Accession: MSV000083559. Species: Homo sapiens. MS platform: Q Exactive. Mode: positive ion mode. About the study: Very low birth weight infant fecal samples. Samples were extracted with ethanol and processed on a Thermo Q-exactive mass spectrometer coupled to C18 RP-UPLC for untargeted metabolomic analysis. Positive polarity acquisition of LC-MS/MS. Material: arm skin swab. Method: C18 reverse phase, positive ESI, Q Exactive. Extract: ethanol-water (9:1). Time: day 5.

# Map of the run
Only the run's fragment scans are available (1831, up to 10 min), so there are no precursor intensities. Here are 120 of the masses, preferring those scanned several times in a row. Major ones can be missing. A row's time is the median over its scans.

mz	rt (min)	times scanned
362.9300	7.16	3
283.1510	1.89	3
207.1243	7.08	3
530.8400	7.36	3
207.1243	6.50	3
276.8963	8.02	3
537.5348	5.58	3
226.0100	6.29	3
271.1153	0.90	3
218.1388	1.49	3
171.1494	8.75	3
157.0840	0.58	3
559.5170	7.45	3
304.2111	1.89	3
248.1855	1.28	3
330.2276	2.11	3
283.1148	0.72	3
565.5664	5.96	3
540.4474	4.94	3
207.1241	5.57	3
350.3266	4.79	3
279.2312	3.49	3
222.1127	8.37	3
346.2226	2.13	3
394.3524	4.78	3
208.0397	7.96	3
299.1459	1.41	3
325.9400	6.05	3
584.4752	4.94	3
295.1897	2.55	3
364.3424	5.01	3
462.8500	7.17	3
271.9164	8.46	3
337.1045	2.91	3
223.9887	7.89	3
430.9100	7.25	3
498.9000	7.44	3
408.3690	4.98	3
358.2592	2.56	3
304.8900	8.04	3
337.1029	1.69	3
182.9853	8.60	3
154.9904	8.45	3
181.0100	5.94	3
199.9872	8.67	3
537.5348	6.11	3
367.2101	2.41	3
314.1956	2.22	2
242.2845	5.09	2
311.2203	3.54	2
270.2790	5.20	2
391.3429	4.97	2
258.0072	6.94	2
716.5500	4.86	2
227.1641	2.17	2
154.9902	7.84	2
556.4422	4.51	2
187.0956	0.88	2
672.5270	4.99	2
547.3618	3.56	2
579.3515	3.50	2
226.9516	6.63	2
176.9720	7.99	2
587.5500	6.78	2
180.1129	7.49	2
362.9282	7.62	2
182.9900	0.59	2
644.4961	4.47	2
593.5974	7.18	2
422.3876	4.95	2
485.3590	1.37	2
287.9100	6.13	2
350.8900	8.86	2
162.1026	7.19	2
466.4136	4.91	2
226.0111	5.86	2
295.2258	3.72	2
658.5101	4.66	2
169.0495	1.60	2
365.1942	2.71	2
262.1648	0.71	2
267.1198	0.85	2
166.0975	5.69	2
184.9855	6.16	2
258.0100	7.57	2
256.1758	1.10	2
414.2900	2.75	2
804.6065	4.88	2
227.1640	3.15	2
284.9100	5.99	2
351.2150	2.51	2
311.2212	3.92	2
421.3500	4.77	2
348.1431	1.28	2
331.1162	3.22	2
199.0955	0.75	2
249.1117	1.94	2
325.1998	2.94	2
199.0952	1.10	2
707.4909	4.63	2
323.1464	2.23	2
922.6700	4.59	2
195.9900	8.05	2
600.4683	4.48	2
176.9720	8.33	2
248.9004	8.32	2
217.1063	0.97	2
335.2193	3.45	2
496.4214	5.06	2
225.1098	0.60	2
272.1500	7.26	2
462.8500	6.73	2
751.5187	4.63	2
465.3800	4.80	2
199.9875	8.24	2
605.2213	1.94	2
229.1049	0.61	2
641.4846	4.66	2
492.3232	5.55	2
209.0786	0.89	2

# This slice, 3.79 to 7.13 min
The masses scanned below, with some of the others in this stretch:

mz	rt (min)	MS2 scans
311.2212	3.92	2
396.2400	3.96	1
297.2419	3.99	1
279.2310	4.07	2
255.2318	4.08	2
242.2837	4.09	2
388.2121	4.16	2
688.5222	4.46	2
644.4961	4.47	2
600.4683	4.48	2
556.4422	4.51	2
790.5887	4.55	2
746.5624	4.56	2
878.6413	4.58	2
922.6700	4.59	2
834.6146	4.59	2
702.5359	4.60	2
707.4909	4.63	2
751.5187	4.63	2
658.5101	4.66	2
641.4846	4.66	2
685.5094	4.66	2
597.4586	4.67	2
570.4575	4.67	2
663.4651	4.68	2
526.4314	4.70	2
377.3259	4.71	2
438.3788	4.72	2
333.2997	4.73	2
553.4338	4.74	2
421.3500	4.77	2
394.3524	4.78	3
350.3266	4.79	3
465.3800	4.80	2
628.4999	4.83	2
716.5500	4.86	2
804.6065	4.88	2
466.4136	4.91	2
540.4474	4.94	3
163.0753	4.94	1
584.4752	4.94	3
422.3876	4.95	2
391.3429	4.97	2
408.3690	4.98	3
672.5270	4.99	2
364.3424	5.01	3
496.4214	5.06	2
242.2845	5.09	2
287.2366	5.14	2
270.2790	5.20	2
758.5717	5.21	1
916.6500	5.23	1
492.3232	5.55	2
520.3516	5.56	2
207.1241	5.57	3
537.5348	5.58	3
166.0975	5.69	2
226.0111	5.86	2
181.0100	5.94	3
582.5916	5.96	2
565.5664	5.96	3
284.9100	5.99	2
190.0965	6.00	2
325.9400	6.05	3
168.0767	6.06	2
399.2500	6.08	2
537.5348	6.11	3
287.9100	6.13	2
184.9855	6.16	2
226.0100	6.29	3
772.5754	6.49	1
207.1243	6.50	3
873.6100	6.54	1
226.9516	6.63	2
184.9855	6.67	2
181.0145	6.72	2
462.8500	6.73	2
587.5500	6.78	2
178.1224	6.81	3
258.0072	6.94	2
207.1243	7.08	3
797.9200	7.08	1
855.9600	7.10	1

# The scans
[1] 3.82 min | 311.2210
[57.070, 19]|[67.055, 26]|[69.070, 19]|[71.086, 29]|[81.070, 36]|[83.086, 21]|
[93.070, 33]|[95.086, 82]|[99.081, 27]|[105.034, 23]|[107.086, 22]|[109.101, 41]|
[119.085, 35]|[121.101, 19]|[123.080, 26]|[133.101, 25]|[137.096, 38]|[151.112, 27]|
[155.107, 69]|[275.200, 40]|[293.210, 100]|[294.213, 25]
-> Composition C18H31O4+; not identified further.
Fragment ions:
m/z 293.210 C18H29O3+
m/z 275.200 C18H27O2+
m/z 155.107 C9H15O2+
m/z 151.112 C10H15O+
m/z 137.096 C9H13O+
m/z 133.101 C10H13+
m/z 123.080 C8H11O+
m/z 121.101 C9H13+
m/z 119.085 C9H11+
m/z 109.101 C8H13+
m/z 107.086 C8H11+
m/z 105.034 C7H5O+
m/z 99.081 C6H11O+
m/z 95.086 C7H11+
m/z 93.070 C7H9+
m/z 83.086 C6H11+
m/z 81.070 C6H9+
m/z 71.086 C5H11+
m/z 69.070 C5H9+
m/z 67.055 C5H7+
m/z 57.070 C4H9+

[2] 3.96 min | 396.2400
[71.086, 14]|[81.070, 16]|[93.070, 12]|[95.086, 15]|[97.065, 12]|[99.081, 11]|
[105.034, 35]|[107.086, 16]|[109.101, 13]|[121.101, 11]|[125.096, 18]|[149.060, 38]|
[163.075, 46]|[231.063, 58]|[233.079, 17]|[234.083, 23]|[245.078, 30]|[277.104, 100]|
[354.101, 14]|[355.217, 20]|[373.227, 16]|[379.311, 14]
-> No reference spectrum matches. Formula: undetermined. Low-mass fragments fit 121.101 C9H13+, 109.101 C8H13+, 107.086 C8H11+, 95.086 C7H11+, 93.070 C7H9+, 81.070 C6H9+, 71.086 C5H11+.

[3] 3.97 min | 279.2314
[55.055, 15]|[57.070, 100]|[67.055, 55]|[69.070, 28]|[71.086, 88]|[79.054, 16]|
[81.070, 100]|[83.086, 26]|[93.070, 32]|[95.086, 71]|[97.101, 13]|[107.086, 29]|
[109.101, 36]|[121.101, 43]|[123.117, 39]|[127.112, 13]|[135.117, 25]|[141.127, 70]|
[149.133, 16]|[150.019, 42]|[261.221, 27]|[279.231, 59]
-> Composition C18H31O2+; not identified further.
Fragment ions:
m/z 279.231 C18H31O2+ (precursor)
m/z 261.221 C18H29O+
m/z 149.133 C11H17+
m/z 141.127 C9H17O+
m/z 135.117 C10H15+
m/z 127.112 C8H15O+
m/z 123.117 C9H15+
m/z 121.101 C9H13+
m/z 109.101 C8H13+
m/z 107.086 C8H11+
m/z 97.101 C7H13+
m/z 95.086 C7H11+
m/z 93.070 C7H9+
m/z 83.086 C6H11+
m/z 81.070 C6H9+
m/z 79.054 C6H7+
m/z 71.086 C5H11+
m/z 69.070 C5H9+
m/z 67.055 C5H7+
m/z 57.070 C4H9+
m/z 55.055 C4H7+

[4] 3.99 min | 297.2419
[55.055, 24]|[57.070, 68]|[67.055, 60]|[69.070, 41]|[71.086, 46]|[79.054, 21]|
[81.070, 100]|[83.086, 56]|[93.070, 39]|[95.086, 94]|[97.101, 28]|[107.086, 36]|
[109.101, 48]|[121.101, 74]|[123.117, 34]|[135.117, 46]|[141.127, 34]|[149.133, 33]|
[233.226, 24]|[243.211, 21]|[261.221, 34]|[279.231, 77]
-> Tentatively the lipid FA 18:1;O2 (C18H34O4, [M+H-H2O]+).
Fragment ions:
m/z 279.231 C18H31O2+
m/z 261.221 C18H29O+
m/z 243.211 C18H27+
m/z 233.226 C17H29+
m/z 149.133 C11H17+
m/z 141.127 C9H17O+
m/z 135.117 C10H15+
m/z 123.117 C9H15+
m/z 121.101 C9H13+
m/z 109.101 C8H13+
m/z 107.086 C8H11+
m/z 97.101 C7H13+
m/z 95.086 C7H11+
m/z 93.070 C7H9+
m/z 83.086 C6H11+
m/z 81.070 C6H9+
m/z 79.054 C6H7+
m/z 71.086 C5H11+
m/z 69.070 C5H9+
m/z 67.055 C5H7+
m/z 57.070 C4H9+
m/z 55.055 C4H7+

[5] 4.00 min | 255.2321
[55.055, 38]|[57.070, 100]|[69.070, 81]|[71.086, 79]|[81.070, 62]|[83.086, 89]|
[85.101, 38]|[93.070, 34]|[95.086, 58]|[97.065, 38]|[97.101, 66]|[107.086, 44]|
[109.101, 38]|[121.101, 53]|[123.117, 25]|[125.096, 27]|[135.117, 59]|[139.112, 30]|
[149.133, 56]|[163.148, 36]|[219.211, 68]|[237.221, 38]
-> Composition C16H31O2+; not identified further. Class: Fatty Acyls.
Fragment ions:
m/z 237.221 C16H29O+
m/z 219.211 C16H27+
m/z 139.112 C9H15O+
m/z 135.117 C10H15+
m/z 125.096 C8H13O+
m/z 123.117 C9H15+
m/z 121.101 C9H13+
m/z 109.101 C8H13+
m/z 107.086 C8H11+
m/z 97.101 C7H13+
m/z 97.065 C6H9O+
m/z 95.086 C7H11+
m/z 93.070 C7H9+
m/z 85.101 C6H13+
m/z 83.086 C6H11+
m/z 81.070 C6H9+
m/z 71.086 C5H11+
m/z 69.070 C5H9+
m/z 57.070 C4H9+
m/z 55.055 C4H7+

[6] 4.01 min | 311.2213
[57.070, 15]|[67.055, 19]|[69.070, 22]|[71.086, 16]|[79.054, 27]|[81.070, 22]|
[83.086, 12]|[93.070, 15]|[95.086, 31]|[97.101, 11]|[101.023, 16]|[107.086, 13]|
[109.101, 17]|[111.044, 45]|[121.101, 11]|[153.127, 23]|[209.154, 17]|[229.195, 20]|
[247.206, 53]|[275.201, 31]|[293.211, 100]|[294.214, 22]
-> Composition C18H31O4+; not identified further.
Fragment ions:
m/z 293.211 C18H29O3+
m/z 275.201 C18H27O2+
m/z 247.206 C17H27O+
m/z 229.195 C17H25+
m/z 209.154 C13H21O2+
m/z 153.127 C10H17O+
m/z 121.101 C9H13+
m/z 111.044 C6H7O2+
m/z 109.101 C8H13+
m/z 107.086 C8H11+
m/z 101.023 C4H5O3+
m/z 97.101 C7H13+
m/z 95.086 C7H11+
m/z 93.070 C7H9+
m/z 83.086 C6H11+
m/z 81.070 C6H9+
m/z 79.054 C6H7+
m/z 71.086 C5H11+
m/z 69.070 C5H9+
m/z 67.055 C5H7+
m/z 57.070 C4H9+

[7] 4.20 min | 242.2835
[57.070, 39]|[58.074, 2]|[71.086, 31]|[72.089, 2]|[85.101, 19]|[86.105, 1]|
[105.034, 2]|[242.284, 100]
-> Composition C16H36N+; not identified further. Class: Organonitrogen compounds.
Fragment ions:
m/z 242.284 C16H36N+ (precursor)
m/z 85.101 C6H13+
m/z 71.086 C5H11+
m/z 57.070 C4H9+

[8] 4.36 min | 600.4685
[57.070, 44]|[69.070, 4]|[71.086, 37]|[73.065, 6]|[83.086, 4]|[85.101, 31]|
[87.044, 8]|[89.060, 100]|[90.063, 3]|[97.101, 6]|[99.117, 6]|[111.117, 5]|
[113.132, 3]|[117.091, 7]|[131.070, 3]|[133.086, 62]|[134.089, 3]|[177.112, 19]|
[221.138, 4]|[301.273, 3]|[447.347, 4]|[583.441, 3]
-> [M+NH4]+ of Polidocanol (C30H62O10); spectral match. C(COCCOCCOCCOCCO)OCCOCCOCCOCCOCCCCCCCCCCCC The spectrum does not place double bonds or branches.
Fragment ions:
m/z 583.441 C30H63O10+
m/z 301.273 C18H37O3+
m/z 221.138 C10H21O5+
m/z 177.112 C8H17O4+
m/z 133.086 C6H13O3+
m/z 131.070 C6H11O3+
m/z 117.091 C6H13O2+
m/z 113.132 C8H17+
m/z 111.117 C8H15+
m/z 99.117 C7H15+
m/z 97.101 C7H13+
m/z 89.060 C4H9O2+
m/z 87.044 C4H7O2+
m/z 85.101 C6H13+
m/z 83.086 C6H11+
m/z 73.065 C4H9O+
m/z 71.086 C5H11+
m/z 69.070 C5H9+
m/z 57.070 C4H9+

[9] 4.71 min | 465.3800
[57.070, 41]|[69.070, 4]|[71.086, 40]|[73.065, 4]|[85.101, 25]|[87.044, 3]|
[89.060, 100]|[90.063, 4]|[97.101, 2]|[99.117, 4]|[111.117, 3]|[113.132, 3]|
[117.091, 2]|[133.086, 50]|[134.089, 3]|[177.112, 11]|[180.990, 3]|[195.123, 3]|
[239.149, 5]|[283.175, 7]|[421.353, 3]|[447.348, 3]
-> Likely formula C25H52O7 ([M+H]+, ion C25H53O7+).
Fragment ions:
m/z 283.175 C12H27O7+
m/z 239.149 C10H23O6+
m/z 85.101 C6H13+
m/z 71.086 C5H11+
m/z 69.070 C5H9+
m/z 57.070 C4H9+

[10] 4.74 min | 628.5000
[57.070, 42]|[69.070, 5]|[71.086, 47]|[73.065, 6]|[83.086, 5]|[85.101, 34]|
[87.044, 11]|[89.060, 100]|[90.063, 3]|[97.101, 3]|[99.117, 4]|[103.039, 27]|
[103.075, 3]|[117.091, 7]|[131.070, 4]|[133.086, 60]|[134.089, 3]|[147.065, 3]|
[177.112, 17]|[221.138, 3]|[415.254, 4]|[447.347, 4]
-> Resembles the [M+NH4]+ spectrum of Polidocanol (CCCCCCCCCCCCOCCOCCOCCOCCOCCOCCOCCOCCOCCO, m/z 600.4681); the precursor differs by +C2H4. Formula C32H66O10, [M+NH4]+. Likely change: C2H4 more (chain two carbons longer, or two methyls). The link is tentative.
Fragment ions:
m/z 415.254 C18H39O10+
m/z 221.138 C10H21O5+
m/z 177.112 C8H17O4+
m/z 133.086 C6H13O3+
m/z 131.070 C6H11O3+
m/z 117.091 C6H13O2+
m/z 99.117 C7H15+
m/z 97.101 C7H13+
m/z 89.060 C4H9O2+
m/z 87.044 C4H7O2+
m/z 85.101 C6H13+
m/z 83.086 C6H11+
m/z 73.065 C4H9O+
m/z 71.086 C5H11+
m/z 69.070 C5H9+
m/z 57.070 C4H9+

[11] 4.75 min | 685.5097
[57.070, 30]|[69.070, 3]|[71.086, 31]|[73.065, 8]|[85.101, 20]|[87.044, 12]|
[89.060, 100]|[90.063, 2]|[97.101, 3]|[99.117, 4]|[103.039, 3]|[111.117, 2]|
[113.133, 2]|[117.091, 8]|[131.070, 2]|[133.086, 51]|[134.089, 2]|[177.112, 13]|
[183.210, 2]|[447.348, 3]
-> Likely formula C35H72O12 ([M+H]+, ion C35H73O12+).
Fragment ions:
m/z 177.112 C8H17O4+
m/z 133.086 C6H13O3+
m/z 117.091 C6H13O2+
m/z 99.117 C7H15+
m/z 89.060 C4H9O2+
m/z 87.044 C4H7O2+
m/z 85.101 C6H13+
m/z 73.065 C4H9O+
m/z 71.086 C5H11+
m/z 57.070 C4H9+

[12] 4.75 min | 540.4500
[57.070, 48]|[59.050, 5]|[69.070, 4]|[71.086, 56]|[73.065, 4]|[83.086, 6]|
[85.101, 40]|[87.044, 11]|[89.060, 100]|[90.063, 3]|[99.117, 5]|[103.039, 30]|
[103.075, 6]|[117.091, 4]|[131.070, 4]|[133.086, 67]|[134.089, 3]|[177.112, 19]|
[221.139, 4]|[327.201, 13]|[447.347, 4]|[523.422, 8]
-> Likely formula C28H58O8 ([M+NH4]+, ion C28H62NO8+). Class: Organooxygen compounds.
Fragment ions:
m/z 523.422 C28H59O8+
m/z 327.201 C14H31O8+
m/z 117.091 C6H13O2+
m/z 103.075 C5H11O2+
m/z 103.039 C4H7O3+
m/z 99.117 C7H15+
m/z 87.044 C4H7O2+
m/z 85.101 C6H13+
m/z 83.086 C6H11+
m/z 73.065 C4H9O+
m/z 71.086 C5H11+
m/z 69.070 C5H9+
m/z 59.050 C3H7O+
m/z 57.070 C4H9+
Possible structures for C28H58O8 [M+NH4]+ (probability):
CCCCCCCCCCCCCCOCCOCCOCCOCCOCCOCCOCCO, p=0.48
not listed, p=0.52

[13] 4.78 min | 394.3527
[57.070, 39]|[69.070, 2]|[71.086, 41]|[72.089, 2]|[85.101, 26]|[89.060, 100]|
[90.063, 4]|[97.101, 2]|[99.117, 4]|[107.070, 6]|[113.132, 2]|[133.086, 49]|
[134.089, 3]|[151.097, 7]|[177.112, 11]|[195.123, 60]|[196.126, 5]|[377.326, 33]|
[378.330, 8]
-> Likely formula C21H44O5 ([M+NH4]+, ion C21H48NO5+). Class: Organooxygen compounds.
Fragment ions:
m/z 377.326 C21H45O5+
m/z 195.123 C8H19O5+
m/z 151.097 C6H15O4+
m/z 107.070 C4H11O3+
m/z 85.101 C6H13+
m/z 71.086 C5H11+
m/z 57.070 C4H9+

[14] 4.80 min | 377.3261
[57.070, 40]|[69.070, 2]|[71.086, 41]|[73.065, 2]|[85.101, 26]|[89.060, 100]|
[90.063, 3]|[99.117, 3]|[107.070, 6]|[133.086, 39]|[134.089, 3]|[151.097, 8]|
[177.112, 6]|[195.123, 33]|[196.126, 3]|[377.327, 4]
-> Comes out with scan 13, and the two masses fit one molecule, C21H44O5, as [M+NH4]+ there and [M+H]+ here. [M+H]+ of C21H44O5; a weak lead is 2-[2-[2-(2-tridecoxyethoxy)ethoxy]ethoxy]ethanol, CCCCCCCCCCCCCOCCOCCOCCOCCO or something close to it. Class: Organooxygen compounds.
Fragment ions:
m/z 377.327 C21H45O5+ (precursor)
m/z 195.123 C8H19O5+
m/z 151.097 C6H15O4+
m/z 107.070 C4H11O3+
m/z 85.101 C6H13+
m/z 71.086 C5H11+
m/z 57.070 C4H9+

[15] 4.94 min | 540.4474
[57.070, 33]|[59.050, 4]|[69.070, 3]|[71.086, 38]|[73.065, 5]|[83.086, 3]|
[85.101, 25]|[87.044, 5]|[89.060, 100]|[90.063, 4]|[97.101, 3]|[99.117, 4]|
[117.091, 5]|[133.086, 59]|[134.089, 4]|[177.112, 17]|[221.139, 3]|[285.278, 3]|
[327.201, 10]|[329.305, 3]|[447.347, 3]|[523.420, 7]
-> Likely formula C28H58O8 ([M+NH4]+, ion C28H62NO8+).
Fragment ions:
m/z 523.420 C28H59O8+
m/z 327.201 C14H31O8+
m/z 117.091 C6H13O2+
m/z 87.044 C4H7O2+
m/z 85.101 C6H13+
m/z 73.065 C4H9O+
m/z 71.086 C5H11+
m/z 59.050 C3H7O+
m/z 57.070 C4H9+
Possible structures for C28H58O8 [M+NH4]+ (probability):
CCCCCCCCCCCCCCOCCOCCOCCOCCOCCOCCOCCO, p=0.48
not listed, p=0.52

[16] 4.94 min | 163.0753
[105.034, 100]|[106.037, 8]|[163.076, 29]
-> Likely formula C10H10O2 ([M+H]+, ion C10H11O2+).
Fragment ions:
m/z 163.076 C10H11O2+ (precursor)
m/z 105.034 C7H5O+

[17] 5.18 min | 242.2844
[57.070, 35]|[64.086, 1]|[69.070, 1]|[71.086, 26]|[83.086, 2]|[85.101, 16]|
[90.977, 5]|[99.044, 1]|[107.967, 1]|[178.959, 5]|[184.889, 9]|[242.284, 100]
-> Composition C16H36N+; not identified further.
Fragment ions:
m/z 242.284 C16H36N+ (precursor)
m/z 85.101 C6H13+
m/z 83.086 C6H11+
m/z 71.086 C5H11+
m/z 57.070 C4H9+

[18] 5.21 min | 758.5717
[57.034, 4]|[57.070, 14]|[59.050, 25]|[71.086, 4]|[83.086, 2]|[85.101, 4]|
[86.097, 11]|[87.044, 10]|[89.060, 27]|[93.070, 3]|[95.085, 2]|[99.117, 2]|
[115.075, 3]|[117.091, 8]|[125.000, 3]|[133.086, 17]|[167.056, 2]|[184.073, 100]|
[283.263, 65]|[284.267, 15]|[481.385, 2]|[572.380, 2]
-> PC 34:2, C42H80NO8P, [M+H]+; phosphatidylcholine by its class-specific fragments.
Fragment ions:
m/z 283.263 C18H35O2+
m/z 184.073 C5H15NO4P+
m/z 117.091 C6H13O2+
m/z 87.044 C4H7O2+
m/z 86.097 C5H12N+
m/z 85.101 C6H13+
m/z 71.086 C5H11+
m/z 59.050 C3H7O+
m/z 57.070 C4H9+
m/z 57.034 C3H5O+

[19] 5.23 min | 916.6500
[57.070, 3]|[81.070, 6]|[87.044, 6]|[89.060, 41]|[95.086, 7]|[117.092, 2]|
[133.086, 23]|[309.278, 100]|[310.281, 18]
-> [M+NH4]+ of C46H90O16; probably CCCCCCCCC=CCCCCCCCC(=O)OCCOCCOCCOCCOCCOCCOCCOCCOCCOCCOCCOCCOCCOCCO or a near isomer.
Fragment ions:
m/z 309.278 C20H37O2+
m/z 133.086 C6H13O3+
m/z 95.086 C7H11+
m/z 89.060 C4H9O2+
m/z 87.044 C4H7O2+
m/z 81.070 C6H9+

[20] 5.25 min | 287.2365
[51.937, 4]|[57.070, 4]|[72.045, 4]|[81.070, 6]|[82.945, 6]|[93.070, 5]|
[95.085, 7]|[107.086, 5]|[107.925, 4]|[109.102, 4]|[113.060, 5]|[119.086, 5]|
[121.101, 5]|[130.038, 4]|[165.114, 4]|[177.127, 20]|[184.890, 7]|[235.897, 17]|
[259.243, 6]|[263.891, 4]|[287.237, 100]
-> Composition C20H31O+; not identified further.
Fragment ions:
m/z 287.237 C20H31O+ (precursor)
m/z 259.243 C19H31+
m/z 177.127 C12H17O+
m/z 121.101 C9H13+
m/z 119.086 C9H11+
m/z 109.102 C8H13+
m/z 107.086 C8H11+
m/z 95.085 C7H11+
m/z 93.070 C7H9+
m/z 81.070 C6H9+
m/z 57.070 C4H9+
Possible structures (probability):
Methandriol, CC12CCC(O)CC1=CCC1C2CCC2(C)C1CCC2(C)O as [M+H-H2O]+, p=0.16
CC1(C)CCCC2(C)C1CCC1(C)c3cocc3CCC12 as [M+H]+, p=0.06
C=C(C)C1CCC2(C)CC=C(C)CC(=O)C=C(C)CCC12 as [M+H]+, p=0.03
not listed, p=0.75

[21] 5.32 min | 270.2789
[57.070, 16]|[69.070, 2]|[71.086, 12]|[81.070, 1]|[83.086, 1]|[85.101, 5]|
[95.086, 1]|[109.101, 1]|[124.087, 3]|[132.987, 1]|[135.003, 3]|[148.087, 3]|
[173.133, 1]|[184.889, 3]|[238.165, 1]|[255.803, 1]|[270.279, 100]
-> Composition C17H36NO+; not identified further.
Fragment ions:
m/z 270.279 C17H36NO+ (precursor)
m/z 109.101 C8H13+
m/z 95.086 C7H11+
m/z 85.101 C6H13+
m/z 83.086 C6H11+
m/z 81.070 C6H9+
m/z 71.086 C5H11+
m/z 69.070 C5H9+
m/z 57.070 C4H9+

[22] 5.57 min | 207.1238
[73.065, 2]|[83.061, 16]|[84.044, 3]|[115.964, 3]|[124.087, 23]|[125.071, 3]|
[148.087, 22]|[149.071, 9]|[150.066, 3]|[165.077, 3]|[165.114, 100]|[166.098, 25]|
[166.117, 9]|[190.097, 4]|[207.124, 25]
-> Likely formula C10H14N4O ([M+H]+, ion C10H15N4O+).
Fragment ions:
m/z 207.124 C10H15N4O+ (precursor)
m/z 166.098 C8H12N3O+
m/z 165.114 C8H13N4+
m/z 149.071 C8H9N2O+
m/z 148.087 C8H10N3+
m/z 124.087 C6H10N3+
m/z 83.061 C4H7N2+

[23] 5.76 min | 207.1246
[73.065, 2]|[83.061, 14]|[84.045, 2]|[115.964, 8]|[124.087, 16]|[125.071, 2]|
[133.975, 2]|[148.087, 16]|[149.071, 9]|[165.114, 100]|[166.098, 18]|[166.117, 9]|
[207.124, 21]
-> Likely formula C10H14N4O ([M+H]+, ion C10H15N4O+).
Fragment ions:
m/z 207.124 C10H15N4O+ (precursor)
m/z 166.098 C8H12N3O+
m/z 165.114 C8H13N4+
m/z 149.071 C8H9N2O+
m/z 148.087 C8H10N3+
m/z 124.087 C6H10N3+
m/z 83.061 C4H7N2+

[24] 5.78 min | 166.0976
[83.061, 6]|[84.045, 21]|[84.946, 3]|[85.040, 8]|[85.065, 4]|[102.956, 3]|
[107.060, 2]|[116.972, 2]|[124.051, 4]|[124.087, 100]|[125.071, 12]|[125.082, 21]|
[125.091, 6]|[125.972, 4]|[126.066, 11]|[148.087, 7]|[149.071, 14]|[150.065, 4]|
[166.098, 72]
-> Composition C8H12N3O+; not identified further.
Fragment ions:
m/z 166.098 C8H12N3O+ (precursor)
m/z 150.065 C7H8N3O+
m/z 149.071 C8H9N2O+
m/z 148.087 C8H10N3+
m/z 126.066 C5H8N3O+
m/z 125.071 C6H9N2O+
m/z 124.087 C6H10N3+
m/z 85.040 C3H5N2O+
m/z 84.045 C4H6NO+
m/z 83.061 C4H7N2+

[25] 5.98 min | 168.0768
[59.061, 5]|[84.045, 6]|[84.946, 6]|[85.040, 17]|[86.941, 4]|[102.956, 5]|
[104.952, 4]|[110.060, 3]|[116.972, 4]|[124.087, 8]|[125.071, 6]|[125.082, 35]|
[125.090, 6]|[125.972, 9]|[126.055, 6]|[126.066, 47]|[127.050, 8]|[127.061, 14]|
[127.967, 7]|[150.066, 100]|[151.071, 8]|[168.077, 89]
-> Likely formula C7H9N3O2 ([M+H]+, ion C7H10N3O2+).
Fragment ions:
m/z 168.077 C7H10N3O2+ (precursor)
m/z 150.066 C7H8N3O+
m/z 127.050 C5H7N2O2+
m/z 126.066 C5H8N3O+
m/z 126.055 C6H8NO2+
m/z 125.071 C6H9N2O+
m/z 124.087 C6H10N3+
m/z 85.040 C3H5N2O+
m/z 84.045 C4H6NO+
m/z 59.061 C2H7N2+
Possible structures for C7H9N3O2 [M+H]+ (probability):
N-(6-methoxypyrimidin-4-yl)acetamide, COc1cc(NC(C)=O)ncn1, p=0.06
CC(=O)c1c(N)nc(C)[nH]c1=O (in silico), p=0.04
N-(2-methyl-6-oxo-1H-pyrimidin-4-yl)acetamide, CC(=O)Nc1cc(=O)[nH]c(C)n1 (in silico), p=0.03
not listed, p=0.87

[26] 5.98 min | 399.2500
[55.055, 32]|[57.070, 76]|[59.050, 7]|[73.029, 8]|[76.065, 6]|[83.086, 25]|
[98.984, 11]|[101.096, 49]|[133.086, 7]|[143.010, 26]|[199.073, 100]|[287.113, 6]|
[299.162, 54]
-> C18H39O7P, seen as [M+H]+; assigned to Tri(butoxyethyl)phosphate, CCCCOCCOP(=O)(OCCOCCCC)OCCOCCCC. Class: Organic phosphoric acids and derivatives.
Fragment ions:
m/z 299.162 C12H28O6P+ from *OP(=O)(OCCOCCCC)OCCOCCCC
m/z 199.073 C6H16O5P+
m/z 143.010 C2H8O5P+
m/z 133.086 C6H13O3+
m/z 101.096 C6H13O+ from *CCOCCCC
m/z 98.984 H4O4P+
m/z 83.086 C6H11+
m/z 73.029 C3H5O2+
m/z 59.050 C3H7O+
m/z 57.070 C4H9+ from *CCCC
m/z 55.055 C4H7+
Possible structures for C18H39O7P [M+H]+ (probability):
Tri(butoxyethyl)phosphate, CCCCOCCOP(=O)(OCCOCCCC)OCCOCCCC, p=0.97
not listed, p=0.03

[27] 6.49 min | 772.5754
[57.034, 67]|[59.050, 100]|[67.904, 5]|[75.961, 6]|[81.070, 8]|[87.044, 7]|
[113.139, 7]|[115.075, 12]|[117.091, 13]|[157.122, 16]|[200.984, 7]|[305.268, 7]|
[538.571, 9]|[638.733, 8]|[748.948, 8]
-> Likely formula C39H78O13 ([M+NH4]+, ion C39H82NO13+). This scan alone may not settle the call.
Fragment ions:
m/z 305.268 C17H37O4+
m/z 157.122 C9H17O2+
m/z 117.091 C6H13O2+
m/z 115.075 C6H11O2+
m/z 87.044 C4H7O2+
m/z 81.070 C6H9+
m/z 59.050 C3H7O+
m/z 57.034 C3H5O+
Possible structures for C39H78O13 [M+NH4]+ (probability):
C=CCOCC(C)OCC(C)OCC(C)OCC(C)OCC(C)OCC(C)OCC(C)OCC(C)OCC(C)OCC(C)OCC(C)OCC(C)O (in silico), p=0.09
C=CCOC(C)COC(C)COC(C)COC(C)COC(C)COC(C)COC(C)COC(C)COC(C)COC(C)COC(C)COC(C)CO (in silico), p=0.04
not listed, p=0.87

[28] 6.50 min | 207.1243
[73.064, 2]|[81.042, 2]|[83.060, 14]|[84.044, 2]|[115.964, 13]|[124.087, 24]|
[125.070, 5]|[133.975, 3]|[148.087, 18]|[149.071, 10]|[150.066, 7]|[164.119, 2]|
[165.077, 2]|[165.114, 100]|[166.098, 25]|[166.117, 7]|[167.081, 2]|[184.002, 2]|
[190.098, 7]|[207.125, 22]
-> Composition C10H15N4O+; not identified further.
Fragment ions:
m/z 207.125 C10H15N4O+ (precursor)
m/z 190.098 C10H12N3O+
m/z 166.098 C8H12N3O+
m/z 165.114 C8H13N4+
m/z 150.066 C7H8N3O+
m/z 149.071 C8H9N2O+
m/z 148.087 C8H10N3+
m/z 125.070 C6H9N2O+
m/z 124.087 C6H10N3+
m/z 83.060 C4H7N2+

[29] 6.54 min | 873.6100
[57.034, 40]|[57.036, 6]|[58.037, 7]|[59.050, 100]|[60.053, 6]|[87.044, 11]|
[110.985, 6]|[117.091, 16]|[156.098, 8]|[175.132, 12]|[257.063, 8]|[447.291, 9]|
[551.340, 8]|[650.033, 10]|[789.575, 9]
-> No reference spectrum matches. Formula: undetermined. Low-mass fragments fit 87.044 C4H7O2+, 59.050 C3H7O+, 57.034 C3H5O+.

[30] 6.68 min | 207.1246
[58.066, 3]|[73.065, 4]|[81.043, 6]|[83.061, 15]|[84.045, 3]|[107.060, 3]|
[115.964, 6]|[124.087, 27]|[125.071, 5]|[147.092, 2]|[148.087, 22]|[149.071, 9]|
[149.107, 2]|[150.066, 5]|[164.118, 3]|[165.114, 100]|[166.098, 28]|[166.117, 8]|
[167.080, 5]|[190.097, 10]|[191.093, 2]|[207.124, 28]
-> Likely formula C10H14N4O ([M+H]+, ion C10H15N4O+).
Fragment ions:
m/z 207.124 C10H15N4O+ (precursor)
m/z 190.097 C10H12N3O+
m/z 166.098 C8H12N3O+
m/z 165.114 C8H13N4+
m/z 150.066 C7H8N3O+
m/z 149.071 C8H9N2O+
m/z 148.087 C8H10N3+
m/z 125.071 C6H9N2O+
m/z 124.087 C6H10N3+
m/z 83.061 C4H7N2+

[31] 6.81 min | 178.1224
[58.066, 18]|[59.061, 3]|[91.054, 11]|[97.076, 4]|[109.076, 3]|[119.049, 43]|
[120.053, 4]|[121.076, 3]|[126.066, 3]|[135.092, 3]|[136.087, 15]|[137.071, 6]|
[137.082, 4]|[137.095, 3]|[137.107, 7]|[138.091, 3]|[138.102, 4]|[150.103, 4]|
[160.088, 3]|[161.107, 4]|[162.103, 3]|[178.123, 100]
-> Composition C11H16NO+; not identified further.
Fragment ions:
m/z 178.123 C11H16NO+ (precursor)
m/z 150.103 C10H14O+•
m/z 138.091 C8H12NO+
m/z 119.049 C8H7O+
m/z 91.054 C7H7+
m/z 58.066 C3H8N+
Possible structures for C11H16NO [M]+ (probability):
(2-formylphenyl)methyl-trimethylazanium, C[N+](C)(C)Cc1ccccc1C=O, p=0.08
(3-formylphenyl)methyl-trimethylazanium, C[N+](C)(C)Cc1cccc(C=O)c1, p=0.05
not listed, p=0.87

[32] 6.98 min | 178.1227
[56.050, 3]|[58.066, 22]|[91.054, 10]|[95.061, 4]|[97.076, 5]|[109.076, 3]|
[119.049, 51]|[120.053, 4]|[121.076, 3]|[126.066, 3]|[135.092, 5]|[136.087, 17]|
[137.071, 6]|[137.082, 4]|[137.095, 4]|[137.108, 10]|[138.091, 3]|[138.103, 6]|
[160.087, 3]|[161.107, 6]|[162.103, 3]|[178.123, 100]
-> Composition C11H16NO+; not identified further.
Fragment ions:
m/z 178.123 C11H16NO+ (precursor)
m/z 138.091 C8H12NO+
m/z 119.049 C8H7O+
m/z 91.054 C7H7+
m/z 58.066 C3H8N+
m/z 56.050 C3H6N+
Possible structures for C11H16NO [M]+ (probability):
(2-formylphenyl)methyl-trimethylazanium, C[N+](C)(C)Cc1ccccc1C=O, p=0.08
(3-formylphenyl)methyl-trimethylazanium, C[N+](C)(C)Cc1cccc(C=O)c1, p=0.05
not listed, p=0.87

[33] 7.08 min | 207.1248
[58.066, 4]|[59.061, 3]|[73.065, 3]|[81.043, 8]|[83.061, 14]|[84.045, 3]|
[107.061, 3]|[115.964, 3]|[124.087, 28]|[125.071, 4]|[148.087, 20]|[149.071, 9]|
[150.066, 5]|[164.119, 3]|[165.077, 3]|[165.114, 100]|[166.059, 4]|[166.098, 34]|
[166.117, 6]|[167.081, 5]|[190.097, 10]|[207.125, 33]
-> Composition C10H15N4O+; not identified further.
Fragment ions:
m/z 207.125 C10H15N4O+ (precursor)
m/z 190.097 C10H12N3O+
m/z 166.098 C8H12N3O+
m/z 165.114 C8H13N4+
m/z 150.066 C7H8N3O+
m/z 149.071 C8H9N2O+
m/z 148.087 C8H10N3+
m/z 124.087 C6H10N3+
m/z 83.061 C4H7N2+
m/z 58.066 C3H8N+

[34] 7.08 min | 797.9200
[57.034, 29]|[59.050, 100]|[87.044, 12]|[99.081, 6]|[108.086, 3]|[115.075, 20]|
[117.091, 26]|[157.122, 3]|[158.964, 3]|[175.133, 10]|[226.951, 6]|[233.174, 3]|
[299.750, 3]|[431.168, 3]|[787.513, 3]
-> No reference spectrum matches. Formula: undetermined. Low-mass fragments fit 87.044 C4H7O2+, 59.050 C3H7O+, 57.034 C3H5O+.

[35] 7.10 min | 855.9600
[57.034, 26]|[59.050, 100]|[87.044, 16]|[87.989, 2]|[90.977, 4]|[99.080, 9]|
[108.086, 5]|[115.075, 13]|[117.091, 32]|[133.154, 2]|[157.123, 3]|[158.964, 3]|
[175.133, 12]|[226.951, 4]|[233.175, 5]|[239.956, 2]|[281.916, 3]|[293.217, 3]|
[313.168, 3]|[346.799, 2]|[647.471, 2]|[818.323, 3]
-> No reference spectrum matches. Formula: undetermined. Low-mass fragments fit 87.044 C4H7O2+, 59.050 C3H7O+, 57.034 C3H5O+.

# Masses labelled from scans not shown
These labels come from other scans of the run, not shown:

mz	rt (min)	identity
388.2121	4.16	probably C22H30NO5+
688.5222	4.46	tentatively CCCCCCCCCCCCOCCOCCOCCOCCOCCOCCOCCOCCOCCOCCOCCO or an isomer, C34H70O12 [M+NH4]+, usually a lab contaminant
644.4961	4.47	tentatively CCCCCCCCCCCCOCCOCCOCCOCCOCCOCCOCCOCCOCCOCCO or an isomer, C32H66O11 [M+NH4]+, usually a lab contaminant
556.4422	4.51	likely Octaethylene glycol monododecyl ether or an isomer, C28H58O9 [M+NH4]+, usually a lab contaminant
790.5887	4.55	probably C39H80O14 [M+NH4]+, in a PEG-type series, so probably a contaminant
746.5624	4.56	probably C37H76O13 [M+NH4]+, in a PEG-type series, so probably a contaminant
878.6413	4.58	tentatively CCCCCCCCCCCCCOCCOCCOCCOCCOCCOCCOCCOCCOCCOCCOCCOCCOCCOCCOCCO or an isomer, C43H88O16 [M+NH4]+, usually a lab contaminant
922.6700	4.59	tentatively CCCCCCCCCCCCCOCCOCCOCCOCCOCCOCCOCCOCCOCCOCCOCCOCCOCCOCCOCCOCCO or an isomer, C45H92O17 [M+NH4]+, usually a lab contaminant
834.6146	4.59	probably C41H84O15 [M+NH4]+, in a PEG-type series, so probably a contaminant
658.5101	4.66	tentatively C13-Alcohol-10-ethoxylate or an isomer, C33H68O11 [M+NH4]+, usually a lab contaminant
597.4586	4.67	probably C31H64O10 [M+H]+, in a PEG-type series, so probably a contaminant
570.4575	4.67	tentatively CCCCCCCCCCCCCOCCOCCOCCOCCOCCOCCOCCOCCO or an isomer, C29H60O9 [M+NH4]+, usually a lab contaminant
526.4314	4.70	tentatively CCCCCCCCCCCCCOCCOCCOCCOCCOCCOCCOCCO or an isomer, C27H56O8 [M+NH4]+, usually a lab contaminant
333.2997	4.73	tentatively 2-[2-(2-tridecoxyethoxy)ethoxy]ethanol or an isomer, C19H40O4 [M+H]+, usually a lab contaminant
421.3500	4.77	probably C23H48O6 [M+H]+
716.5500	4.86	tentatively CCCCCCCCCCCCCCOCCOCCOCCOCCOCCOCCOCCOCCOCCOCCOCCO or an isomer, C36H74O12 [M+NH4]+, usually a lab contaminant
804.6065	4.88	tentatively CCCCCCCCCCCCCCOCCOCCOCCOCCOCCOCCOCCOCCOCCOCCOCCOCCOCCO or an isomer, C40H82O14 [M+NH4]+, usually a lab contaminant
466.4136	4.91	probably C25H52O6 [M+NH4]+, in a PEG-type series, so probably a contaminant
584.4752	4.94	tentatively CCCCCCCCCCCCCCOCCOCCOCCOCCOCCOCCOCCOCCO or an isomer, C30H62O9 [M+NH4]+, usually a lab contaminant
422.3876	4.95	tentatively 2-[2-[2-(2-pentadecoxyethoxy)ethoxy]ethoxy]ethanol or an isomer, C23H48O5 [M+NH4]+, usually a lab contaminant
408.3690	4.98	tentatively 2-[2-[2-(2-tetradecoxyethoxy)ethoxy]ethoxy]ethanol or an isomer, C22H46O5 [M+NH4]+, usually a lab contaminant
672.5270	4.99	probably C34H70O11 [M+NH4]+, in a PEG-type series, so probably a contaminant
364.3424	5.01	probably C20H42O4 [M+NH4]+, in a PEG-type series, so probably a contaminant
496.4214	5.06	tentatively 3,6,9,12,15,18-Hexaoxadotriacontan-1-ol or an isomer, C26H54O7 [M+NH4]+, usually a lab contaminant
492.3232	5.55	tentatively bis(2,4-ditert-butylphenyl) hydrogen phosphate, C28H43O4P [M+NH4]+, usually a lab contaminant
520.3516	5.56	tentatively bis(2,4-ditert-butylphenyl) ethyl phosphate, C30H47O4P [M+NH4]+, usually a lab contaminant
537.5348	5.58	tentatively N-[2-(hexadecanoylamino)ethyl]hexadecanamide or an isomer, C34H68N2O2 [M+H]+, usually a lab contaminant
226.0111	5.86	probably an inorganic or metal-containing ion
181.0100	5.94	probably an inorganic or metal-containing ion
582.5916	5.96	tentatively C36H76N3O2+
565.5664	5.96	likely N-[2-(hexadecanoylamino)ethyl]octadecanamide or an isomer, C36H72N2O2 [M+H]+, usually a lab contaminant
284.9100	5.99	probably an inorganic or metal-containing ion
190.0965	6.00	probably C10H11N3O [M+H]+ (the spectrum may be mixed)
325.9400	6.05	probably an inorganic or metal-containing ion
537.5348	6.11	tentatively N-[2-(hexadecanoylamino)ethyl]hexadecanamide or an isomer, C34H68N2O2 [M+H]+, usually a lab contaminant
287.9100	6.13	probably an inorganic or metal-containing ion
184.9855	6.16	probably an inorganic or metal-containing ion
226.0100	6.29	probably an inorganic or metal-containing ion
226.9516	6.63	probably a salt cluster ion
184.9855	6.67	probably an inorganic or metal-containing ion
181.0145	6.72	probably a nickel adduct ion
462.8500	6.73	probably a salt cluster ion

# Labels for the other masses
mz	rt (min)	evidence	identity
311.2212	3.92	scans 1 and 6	C18H31O4+
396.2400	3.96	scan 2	unlabelled
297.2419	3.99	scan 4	tentatively FA 18:1;O2, C18H34O4 [M+H-H2O]+
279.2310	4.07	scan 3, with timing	probably [M+H-2H2O]+ of the molecule that gives 297.2419 (tentatively FA 18:1;O2)
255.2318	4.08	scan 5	C16H31O2+
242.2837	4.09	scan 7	C16H36N+
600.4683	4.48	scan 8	putatively Polidocanol or an isomer, C30H62O10 [M+NH4]+, usually a lab contaminant
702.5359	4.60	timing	probably [M+NH4]+ of the molecule that gives 685.5094 (C35H72O12), in a PEG-type series, so probably a contaminant
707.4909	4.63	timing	probably [M+Na]+ of the molecule that gives 685.5094 (C35H72O12), in a PEG-type series, so probably a contaminant
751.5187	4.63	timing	probably [M+Na]+ of the molecule that gives 746.5624 (C37H76O13), in a PEG-type series, so probably a contaminant
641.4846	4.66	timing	probably [M+H]+ of the molecule that gives 658.5101 (tentatively C13-Alcohol-10-ethoxylate or an isomer), usually a lab contaminant
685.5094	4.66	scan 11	probably C35H72O12 [M+H]+, in a PEG-type series, so probably a contaminant
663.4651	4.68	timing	probably [M+Na]+ of the molecule that gives 658.5101 (tentatively C13-Alcohol-10-ethoxylate or an isomer), usually a lab contaminant
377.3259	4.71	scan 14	tentatively 2-[2-[2-(2-tridecoxyethoxy)ethoxy]ethoxy]ethanol or an isomer, C21H44O5 [M+H]+, usually a lab contaminant
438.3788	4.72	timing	probably [M+NH4]+ of the molecule that gives 421.3500 (C23H48O6)
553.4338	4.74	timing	probably [M+H]+ of the molecule that gives 570.4575 (tentatively CCCCCCCCCCCCCOCCOCCOCCOCCOCCOCCOCCOCCO or an isomer), usually a lab contaminant
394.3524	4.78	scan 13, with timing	probably [M+NH4]+ of the molecule that gives 377.3259 (C21H44O5), usually a lab contaminant
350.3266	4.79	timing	probably [M+NH4]+ of the molecule that gives 333.2997 (tentatively 2-[2-(2-tridecoxyethoxy)ethoxy]ethanol or an isomer), usually a lab contaminant
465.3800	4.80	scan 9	probably C25H52O7 [M+H]+, in a PEG-type series, so probably a contaminant
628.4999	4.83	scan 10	probably C32H66O10 [M+NH4]+, in a PEG-type series, so probably a contaminant
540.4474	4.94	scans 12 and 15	probably C28H58O8 [M+NH4]+, in a PEG-type series, so probably a contaminant
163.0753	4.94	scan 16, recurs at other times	probably C10H10O2 [M+H]+ (perhaps background, or a peak's tail)
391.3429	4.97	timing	probably [M+H]+ of the molecule that gives 408.3690 (C22H46O5), usually a lab contaminant
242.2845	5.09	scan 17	C16H36N+
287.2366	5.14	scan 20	C20H31O+
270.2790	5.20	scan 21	C17H36NO+
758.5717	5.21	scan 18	PC 34:2, C42H80NO8P [M+H]+
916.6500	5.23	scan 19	likely CCCCCCCCC=CCCCCCCCC(=O)OCCOCCOCCOCCOCCOCCOCCOCCOCCOCCOCCOCCOCCOCCO or an isomer, C46H90O16 [M+NH4]+, usually a lab contaminant
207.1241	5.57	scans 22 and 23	probably C10H14N4O [M+H]+
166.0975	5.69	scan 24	C8H12N3O+
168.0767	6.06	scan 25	probably C7H9N3O2 [M+H]+
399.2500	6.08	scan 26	Tri(butoxyethyl)phosphate, C18H39O7P [M+H]+, usually a lab contaminant
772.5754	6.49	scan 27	probably C39H78O13 [M+NH4]+
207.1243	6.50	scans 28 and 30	probably C10H14N4O [M+H]+
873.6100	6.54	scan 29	unlabelled
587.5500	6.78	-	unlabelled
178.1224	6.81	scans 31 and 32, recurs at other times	C11H16NO+ (perhaps background, or a peak's tail)
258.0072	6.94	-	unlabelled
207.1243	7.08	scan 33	C10H15N4O+
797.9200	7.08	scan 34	unlabelled
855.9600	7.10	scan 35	unlabelled

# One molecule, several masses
- At 3.99 min, 2 masses probably come from one molecule, tentatively FA 18:1;O2 (C18H34O4): 297.2419 [M+H-H2O]+ and 279.2310 [M+H-2H2O]+.
- At 4.56 min, 2 masses probably come from one molecule, C37H76O13, in a PEG-type series, so probably a contaminant: 746.5624 [M+NH4]+ and 751.5187 [M+Na]+.
- At 4.66 min, 3 masses probably come from one molecule, tentatively C13-Alcohol-10-ethoxylate or an isomer (C33H68O11), usually a lab contaminant: 658.5101 [M+NH4]+, 641.4846 [M+H]+ and 663.4651 [M+Na]+.
- At 4.66 min, 3 masses probably come from one molecule, C35H72O12, in a PEG-type series, so probably a contaminant: 685.5094 [M+H]+, 707.4909 [M+Na]+ and 702.5359 [M+NH4]+.
- At 4.67 min, 2 masses probably come from one molecule, tentatively CCCCCCCCCCCCCOCCOCCOCCOCCOCCOCCOCCOCCO or an isomer (C29H60O9), usually a lab contaminant: 570.4575 [M+NH4]+ and 553.4338 [M+H]+.
- At 4.71 min, 2 masses probably come from one molecule, tentatively 2-[2-[2-(2-tridecoxyethoxy)ethoxy]ethoxy]ethanol or an isomer (C21H44O5), usually a lab contaminant: 377.3259 [M+H]+ and 394.3524 [M+NH4]+.
- At 4.73 min, 2 masses probably come from one molecule, tentatively 2-[2-(2-tridecoxyethoxy)ethoxy]ethanol or an isomer (C19H40O4), usually a lab contaminant: 333.2997 [M+H]+ and 350.3266 [M+NH4]+.
- At 4.77 min, 2 masses probably come from one molecule, C23H48O6: 421.3500 [M+H]+ and 438.3788 [M+NH4]+.
- At 4.98 min, 2 masses probably come from one molecule, tentatively 2-[2-[2-(2-tetradecoxyethoxy)ethoxy]ethoxy]ethanol or an isomer (C22H46O5), usually a lab contaminant: 408.3690 [M+NH4]+ and 391.3429 [M+H]+.